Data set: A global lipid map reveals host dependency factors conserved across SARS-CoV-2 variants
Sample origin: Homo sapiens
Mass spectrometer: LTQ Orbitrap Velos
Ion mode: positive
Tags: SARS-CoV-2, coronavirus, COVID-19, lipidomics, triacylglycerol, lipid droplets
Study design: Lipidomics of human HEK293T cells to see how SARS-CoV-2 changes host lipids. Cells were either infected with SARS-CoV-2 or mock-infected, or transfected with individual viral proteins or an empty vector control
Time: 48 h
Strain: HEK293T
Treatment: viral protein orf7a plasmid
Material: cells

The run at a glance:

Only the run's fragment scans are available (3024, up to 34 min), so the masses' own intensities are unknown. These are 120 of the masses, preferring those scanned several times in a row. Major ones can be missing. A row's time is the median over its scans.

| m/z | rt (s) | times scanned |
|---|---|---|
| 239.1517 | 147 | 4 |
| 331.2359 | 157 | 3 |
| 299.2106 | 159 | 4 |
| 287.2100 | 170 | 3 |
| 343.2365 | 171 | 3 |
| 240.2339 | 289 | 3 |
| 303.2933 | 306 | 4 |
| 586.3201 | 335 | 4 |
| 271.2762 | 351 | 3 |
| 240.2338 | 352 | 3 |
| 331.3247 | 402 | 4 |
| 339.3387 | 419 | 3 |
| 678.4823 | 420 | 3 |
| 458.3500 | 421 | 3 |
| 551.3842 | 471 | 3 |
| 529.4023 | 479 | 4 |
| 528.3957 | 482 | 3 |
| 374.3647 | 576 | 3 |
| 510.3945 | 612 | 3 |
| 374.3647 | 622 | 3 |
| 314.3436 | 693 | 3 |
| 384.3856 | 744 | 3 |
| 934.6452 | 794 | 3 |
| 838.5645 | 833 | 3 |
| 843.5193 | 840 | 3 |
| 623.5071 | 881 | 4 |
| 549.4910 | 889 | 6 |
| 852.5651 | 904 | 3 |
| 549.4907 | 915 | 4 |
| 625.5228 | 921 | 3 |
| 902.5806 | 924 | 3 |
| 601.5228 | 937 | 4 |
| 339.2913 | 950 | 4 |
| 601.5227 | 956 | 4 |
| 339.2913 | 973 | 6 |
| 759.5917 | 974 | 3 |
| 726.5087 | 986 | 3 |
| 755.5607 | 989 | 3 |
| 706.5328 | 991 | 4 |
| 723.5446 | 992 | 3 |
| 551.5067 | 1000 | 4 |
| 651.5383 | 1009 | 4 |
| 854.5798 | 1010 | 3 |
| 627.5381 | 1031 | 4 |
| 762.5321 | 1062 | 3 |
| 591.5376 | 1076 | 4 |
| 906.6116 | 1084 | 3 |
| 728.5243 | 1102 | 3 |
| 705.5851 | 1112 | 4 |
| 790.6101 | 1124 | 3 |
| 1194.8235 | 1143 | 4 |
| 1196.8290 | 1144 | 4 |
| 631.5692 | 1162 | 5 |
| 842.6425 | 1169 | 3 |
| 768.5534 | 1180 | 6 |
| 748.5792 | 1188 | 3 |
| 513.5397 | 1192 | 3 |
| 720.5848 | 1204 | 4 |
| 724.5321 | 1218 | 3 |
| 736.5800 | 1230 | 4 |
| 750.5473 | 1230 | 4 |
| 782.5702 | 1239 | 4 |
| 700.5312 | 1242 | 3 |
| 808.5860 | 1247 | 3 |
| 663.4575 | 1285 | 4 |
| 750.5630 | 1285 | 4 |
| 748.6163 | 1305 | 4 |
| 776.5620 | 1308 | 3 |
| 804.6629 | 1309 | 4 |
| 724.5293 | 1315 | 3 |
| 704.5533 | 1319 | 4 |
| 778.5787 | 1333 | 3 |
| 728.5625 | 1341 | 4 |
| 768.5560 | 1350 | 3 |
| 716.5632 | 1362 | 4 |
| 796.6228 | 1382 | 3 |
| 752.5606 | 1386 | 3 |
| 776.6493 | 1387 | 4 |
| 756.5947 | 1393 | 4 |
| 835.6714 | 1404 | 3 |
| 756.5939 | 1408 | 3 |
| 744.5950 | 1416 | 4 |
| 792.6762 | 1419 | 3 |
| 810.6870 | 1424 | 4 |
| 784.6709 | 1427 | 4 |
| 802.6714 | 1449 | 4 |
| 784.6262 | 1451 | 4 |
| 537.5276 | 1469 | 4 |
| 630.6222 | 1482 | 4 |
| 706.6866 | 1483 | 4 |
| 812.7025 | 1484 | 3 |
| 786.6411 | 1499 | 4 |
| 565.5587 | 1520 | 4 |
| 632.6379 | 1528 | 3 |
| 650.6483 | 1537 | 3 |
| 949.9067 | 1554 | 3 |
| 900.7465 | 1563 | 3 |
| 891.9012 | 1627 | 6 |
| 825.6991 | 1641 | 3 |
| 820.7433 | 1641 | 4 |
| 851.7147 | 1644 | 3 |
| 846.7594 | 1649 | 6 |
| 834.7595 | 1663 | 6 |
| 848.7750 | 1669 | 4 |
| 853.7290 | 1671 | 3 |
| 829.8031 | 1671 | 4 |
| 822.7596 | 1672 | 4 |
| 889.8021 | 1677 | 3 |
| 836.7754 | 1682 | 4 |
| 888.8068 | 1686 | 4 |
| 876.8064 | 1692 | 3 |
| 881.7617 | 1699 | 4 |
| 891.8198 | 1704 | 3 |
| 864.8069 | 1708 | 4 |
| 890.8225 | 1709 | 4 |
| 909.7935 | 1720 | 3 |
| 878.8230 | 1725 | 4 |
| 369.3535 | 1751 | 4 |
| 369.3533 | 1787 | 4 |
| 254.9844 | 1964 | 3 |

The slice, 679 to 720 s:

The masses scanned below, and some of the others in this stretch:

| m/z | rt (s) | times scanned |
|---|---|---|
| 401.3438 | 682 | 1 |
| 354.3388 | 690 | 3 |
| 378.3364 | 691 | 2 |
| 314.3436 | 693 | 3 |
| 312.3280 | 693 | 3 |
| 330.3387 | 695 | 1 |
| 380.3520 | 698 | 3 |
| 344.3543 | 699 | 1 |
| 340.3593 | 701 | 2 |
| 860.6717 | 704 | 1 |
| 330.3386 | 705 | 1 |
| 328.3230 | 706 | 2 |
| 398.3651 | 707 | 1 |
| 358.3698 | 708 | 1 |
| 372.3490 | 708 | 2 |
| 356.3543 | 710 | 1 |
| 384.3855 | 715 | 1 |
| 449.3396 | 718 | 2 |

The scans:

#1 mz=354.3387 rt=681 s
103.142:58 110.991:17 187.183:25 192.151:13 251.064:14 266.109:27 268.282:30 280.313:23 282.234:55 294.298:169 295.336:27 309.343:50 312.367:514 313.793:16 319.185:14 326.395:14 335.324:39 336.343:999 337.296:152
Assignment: Best ion formula, uncertain: C22H44NO2+. This scan alone may not settle the call. Much of the strong signal is not assigned to this ion.

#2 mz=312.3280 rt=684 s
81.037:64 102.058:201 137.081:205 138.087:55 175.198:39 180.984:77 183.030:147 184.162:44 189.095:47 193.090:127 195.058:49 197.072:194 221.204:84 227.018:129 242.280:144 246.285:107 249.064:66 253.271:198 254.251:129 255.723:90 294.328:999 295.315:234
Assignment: Composition C20H42NO+; not identified further. This scan alone may not settle the call. Much of the strong signal is not assigned to this ion.

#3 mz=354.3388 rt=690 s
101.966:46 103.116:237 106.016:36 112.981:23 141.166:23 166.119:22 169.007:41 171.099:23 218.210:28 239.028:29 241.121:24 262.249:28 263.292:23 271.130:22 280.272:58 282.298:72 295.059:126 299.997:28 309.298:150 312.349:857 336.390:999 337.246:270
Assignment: Best ion formula, uncertain: C22H44NO2+. Much of the strong signal is not assigned to this ion.

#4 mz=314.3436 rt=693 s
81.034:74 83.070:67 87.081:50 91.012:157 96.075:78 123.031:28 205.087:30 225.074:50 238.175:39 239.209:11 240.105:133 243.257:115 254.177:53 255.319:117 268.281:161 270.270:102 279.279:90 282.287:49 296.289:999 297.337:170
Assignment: Best ion formula, uncertain: C20H44NO+. This scan alone may not settle the call. Much of the strong signal is not assigned to this ion.

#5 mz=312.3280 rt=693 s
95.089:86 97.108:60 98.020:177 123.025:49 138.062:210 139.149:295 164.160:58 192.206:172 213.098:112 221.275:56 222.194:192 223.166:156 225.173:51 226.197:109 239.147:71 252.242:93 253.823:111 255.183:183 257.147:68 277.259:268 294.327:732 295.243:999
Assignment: Composition C20H42NO+; not identified further. This scan alone may not settle the call. Much of the strong signal is not assigned to this ion.

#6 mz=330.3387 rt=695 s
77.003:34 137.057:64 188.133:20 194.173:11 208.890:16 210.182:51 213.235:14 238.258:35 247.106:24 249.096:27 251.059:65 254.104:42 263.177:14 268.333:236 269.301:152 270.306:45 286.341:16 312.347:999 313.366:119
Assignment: Best ion formula, uncertain: C20H44NO2+. Much of the strong signal is not assigned to this ion.

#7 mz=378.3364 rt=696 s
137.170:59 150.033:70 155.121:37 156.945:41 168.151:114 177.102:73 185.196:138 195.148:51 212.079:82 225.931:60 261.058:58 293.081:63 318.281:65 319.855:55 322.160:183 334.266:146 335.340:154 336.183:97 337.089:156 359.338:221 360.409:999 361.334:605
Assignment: Best ion formula, uncertain: C22H45NNaO2+. This ion alone may not settle the call. Much of the strong signal is not assigned to this ion.

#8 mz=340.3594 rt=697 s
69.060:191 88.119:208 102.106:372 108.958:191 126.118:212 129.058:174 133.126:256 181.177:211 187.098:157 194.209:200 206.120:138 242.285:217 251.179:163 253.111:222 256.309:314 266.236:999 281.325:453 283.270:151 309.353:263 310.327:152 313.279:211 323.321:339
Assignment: Best ion formula, uncertain: C22H46NO+. This scan alone may not settle the call. Much of the strong signal is not assigned to this ion.

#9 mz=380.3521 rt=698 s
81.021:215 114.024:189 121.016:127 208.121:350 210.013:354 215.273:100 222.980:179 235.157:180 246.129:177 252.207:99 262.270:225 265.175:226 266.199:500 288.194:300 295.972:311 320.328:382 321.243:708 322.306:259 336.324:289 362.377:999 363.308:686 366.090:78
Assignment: Best ion formula, uncertain: C22H47NNaO2+. This ion alone may not settle the call. Much of the strong signal is not assigned to this ion.

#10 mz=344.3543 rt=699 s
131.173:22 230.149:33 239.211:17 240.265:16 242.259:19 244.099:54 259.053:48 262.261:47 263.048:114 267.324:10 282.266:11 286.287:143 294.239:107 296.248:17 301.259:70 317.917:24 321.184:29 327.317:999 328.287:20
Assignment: Best ion formula, uncertain: C21H46NO2+. Much of the strong signal is not assigned to this ion.

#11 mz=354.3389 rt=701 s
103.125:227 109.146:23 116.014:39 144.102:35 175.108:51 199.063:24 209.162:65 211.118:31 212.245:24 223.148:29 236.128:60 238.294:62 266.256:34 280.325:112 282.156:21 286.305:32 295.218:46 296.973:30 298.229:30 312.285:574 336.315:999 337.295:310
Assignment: Best ion formula, uncertain: C22H44NO2+. This scan alone may not settle the call. Much of the strong signal is not assigned to this ion.

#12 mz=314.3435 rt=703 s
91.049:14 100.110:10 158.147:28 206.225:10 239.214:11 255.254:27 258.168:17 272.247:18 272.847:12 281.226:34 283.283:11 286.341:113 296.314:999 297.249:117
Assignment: Best ion formula, uncertain: C20H44NO+. This scan alone may not settle the call. Much of the strong signal is not assigned to this ion.

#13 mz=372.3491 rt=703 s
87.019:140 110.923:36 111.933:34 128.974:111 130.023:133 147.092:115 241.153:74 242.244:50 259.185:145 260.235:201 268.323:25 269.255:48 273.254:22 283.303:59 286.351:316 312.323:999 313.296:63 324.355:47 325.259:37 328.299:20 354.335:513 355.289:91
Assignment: Best ion formula, uncertain: C22H46NO3+. Much of the strong signal is not assigned to this ion.

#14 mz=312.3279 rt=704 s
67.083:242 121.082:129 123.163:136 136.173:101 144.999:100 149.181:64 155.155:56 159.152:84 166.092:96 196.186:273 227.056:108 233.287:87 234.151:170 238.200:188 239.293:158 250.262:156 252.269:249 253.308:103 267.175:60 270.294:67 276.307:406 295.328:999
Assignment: Best ion formula, uncertain: C20H42NO+. Much of the strong signal is not assigned to this ion.

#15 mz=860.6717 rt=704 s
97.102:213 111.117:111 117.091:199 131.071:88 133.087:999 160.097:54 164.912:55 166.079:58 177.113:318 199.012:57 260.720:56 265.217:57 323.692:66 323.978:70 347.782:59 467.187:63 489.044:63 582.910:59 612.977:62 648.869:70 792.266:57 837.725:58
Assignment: Tentatively CCCCCCCCCCCCCCCCCCOCCOCCOCCOCCOCCOCCOCCOCCOCCOCCOCCOCCOCCO or a related isomer (C44H90O14, [M+NH4]+). Likely class: Organooxygen compounds.
Peak formulas, by exact mass:
  265.217 C17H29O2+
  177.113 C8H17O4+
  160.097 C7H14NO3+
  133.087 C6H13O3+
  131.071 C6H11O3+
  117.091 C6H13O2+
  111.117 C8H15+
  97.102 C7H13+

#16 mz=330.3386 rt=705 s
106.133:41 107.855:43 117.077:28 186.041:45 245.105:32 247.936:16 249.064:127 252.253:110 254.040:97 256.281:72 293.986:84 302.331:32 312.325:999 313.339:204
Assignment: Best ion formula, uncertain: C20H44NO2+.

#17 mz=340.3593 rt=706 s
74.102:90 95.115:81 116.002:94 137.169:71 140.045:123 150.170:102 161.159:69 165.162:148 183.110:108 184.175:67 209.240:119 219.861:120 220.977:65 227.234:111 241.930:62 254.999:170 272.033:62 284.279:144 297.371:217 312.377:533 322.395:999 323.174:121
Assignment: Best ion formula, uncertain: C22H46NO+. This scan alone may not settle the call. Much of the strong signal is not assigned to this ion.

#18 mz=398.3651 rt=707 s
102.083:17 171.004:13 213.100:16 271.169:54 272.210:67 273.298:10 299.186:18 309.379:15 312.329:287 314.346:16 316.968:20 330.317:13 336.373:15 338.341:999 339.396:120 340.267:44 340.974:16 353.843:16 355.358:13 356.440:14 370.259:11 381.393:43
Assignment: Best ion formula, uncertain: C24H48NO3+. This scan alone may not settle the call.

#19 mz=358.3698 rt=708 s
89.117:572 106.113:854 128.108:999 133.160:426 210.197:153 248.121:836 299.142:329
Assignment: Composition C22H48NO2+; not identified further.

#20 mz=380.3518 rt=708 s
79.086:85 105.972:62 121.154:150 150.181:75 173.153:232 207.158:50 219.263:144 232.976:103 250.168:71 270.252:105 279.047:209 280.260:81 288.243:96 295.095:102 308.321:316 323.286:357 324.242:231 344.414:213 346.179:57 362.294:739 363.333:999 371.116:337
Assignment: Best ion formula, uncertain: C22H47NNaO2+. This ion alone may not settle the call. Much of the strong signal is not assigned to this ion.

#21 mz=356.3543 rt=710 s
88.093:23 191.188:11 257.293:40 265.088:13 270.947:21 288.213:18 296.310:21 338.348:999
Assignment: Composition C22H46NO2+; not identified further.

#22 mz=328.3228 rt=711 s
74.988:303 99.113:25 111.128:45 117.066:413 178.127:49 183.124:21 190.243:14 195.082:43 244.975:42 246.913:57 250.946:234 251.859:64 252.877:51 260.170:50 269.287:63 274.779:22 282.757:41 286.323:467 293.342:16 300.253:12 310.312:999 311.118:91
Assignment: Composition C20H42NO2+; not identified further.

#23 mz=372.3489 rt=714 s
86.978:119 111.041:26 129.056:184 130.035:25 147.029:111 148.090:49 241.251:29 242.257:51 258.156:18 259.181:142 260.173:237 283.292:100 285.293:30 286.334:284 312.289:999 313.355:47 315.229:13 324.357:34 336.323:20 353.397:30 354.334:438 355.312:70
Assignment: Best ion formula, uncertain: C22H46NO3+.

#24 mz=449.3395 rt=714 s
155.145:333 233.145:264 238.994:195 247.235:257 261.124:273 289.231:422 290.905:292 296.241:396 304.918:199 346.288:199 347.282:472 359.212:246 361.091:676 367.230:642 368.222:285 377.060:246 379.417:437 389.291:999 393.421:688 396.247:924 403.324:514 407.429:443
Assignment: Best ion formula, uncertain: C26H45N2O4+. This scan alone may not settle the call. Much of the strong signal is not assigned to this ion.

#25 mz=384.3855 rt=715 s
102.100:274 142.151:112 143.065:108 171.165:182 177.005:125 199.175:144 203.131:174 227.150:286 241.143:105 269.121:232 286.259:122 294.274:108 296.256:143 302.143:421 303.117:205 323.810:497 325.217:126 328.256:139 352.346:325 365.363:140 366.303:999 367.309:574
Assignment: Best ion formula, uncertain: C24H50NO2+. Much of the strong signal is not assigned to this ion.

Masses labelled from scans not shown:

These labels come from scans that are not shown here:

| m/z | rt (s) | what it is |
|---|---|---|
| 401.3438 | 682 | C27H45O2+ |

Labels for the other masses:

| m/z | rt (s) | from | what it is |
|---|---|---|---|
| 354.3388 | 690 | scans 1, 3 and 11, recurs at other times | tentatively C22H44NO2+ (the spectrum may be mixed) (perhaps background, or a peak's tail) |
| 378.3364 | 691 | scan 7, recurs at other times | tentatively C22H45NNaO2+ (the spectrum may be mixed) (perhaps background, or a peak's tail) |
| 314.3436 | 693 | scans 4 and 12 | tentatively C20H44NO+ (the spectrum may be mixed) |
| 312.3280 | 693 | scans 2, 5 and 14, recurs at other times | probably C20H42NO+ (the spectrum may be mixed) (perhaps background, or a peak's tail) |
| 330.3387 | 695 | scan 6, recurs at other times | tentatively C20H44NO2+ (the spectrum may be mixed) (perhaps background, or a peak's tail) |
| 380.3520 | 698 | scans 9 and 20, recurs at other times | tentatively C22H47NNaO2+ (the spectrum may be mixed) (perhaps background, or a peak's tail) |
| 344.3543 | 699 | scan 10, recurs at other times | tentatively C21H46NO2+ (the spectrum may be mixed) (perhaps background, or a peak's tail) |
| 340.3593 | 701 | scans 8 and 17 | tentatively C22H46NO+ (the spectrum may be mixed) |
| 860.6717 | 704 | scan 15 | tentatively CCCCCCCCCCCCCCCCCCOCCOCCOCCOCCOCCOCCOCCOCCOCCOCCOCCOCCOCCO or an isomer, C44H90O14 [M+NH4]+, usually a lab contaminant |
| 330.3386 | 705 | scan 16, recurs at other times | tentatively C20H44NO2+ (perhaps background, or a peak's tail) |
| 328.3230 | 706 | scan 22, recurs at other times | probably C20H42NO2+ (perhaps background, or a peak's tail) |
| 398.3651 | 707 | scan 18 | tentatively C24H48NO3+ |
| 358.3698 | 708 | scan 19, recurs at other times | probably C22H48NO2+ (perhaps background, or a peak's tail) |
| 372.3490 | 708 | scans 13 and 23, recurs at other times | tentatively C22H46NO3+ (the spectrum may be mixed) (perhaps background, or a peak's tail) |
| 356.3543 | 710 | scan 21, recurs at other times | probably C22H46NO2+ (perhaps background, or a peak's tail) |
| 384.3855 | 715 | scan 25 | tentatively C24H50NO2+ (the spectrum may be mixed) |
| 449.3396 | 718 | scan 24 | tentatively C26H45N2O4+ (the spectrum may be mixed) |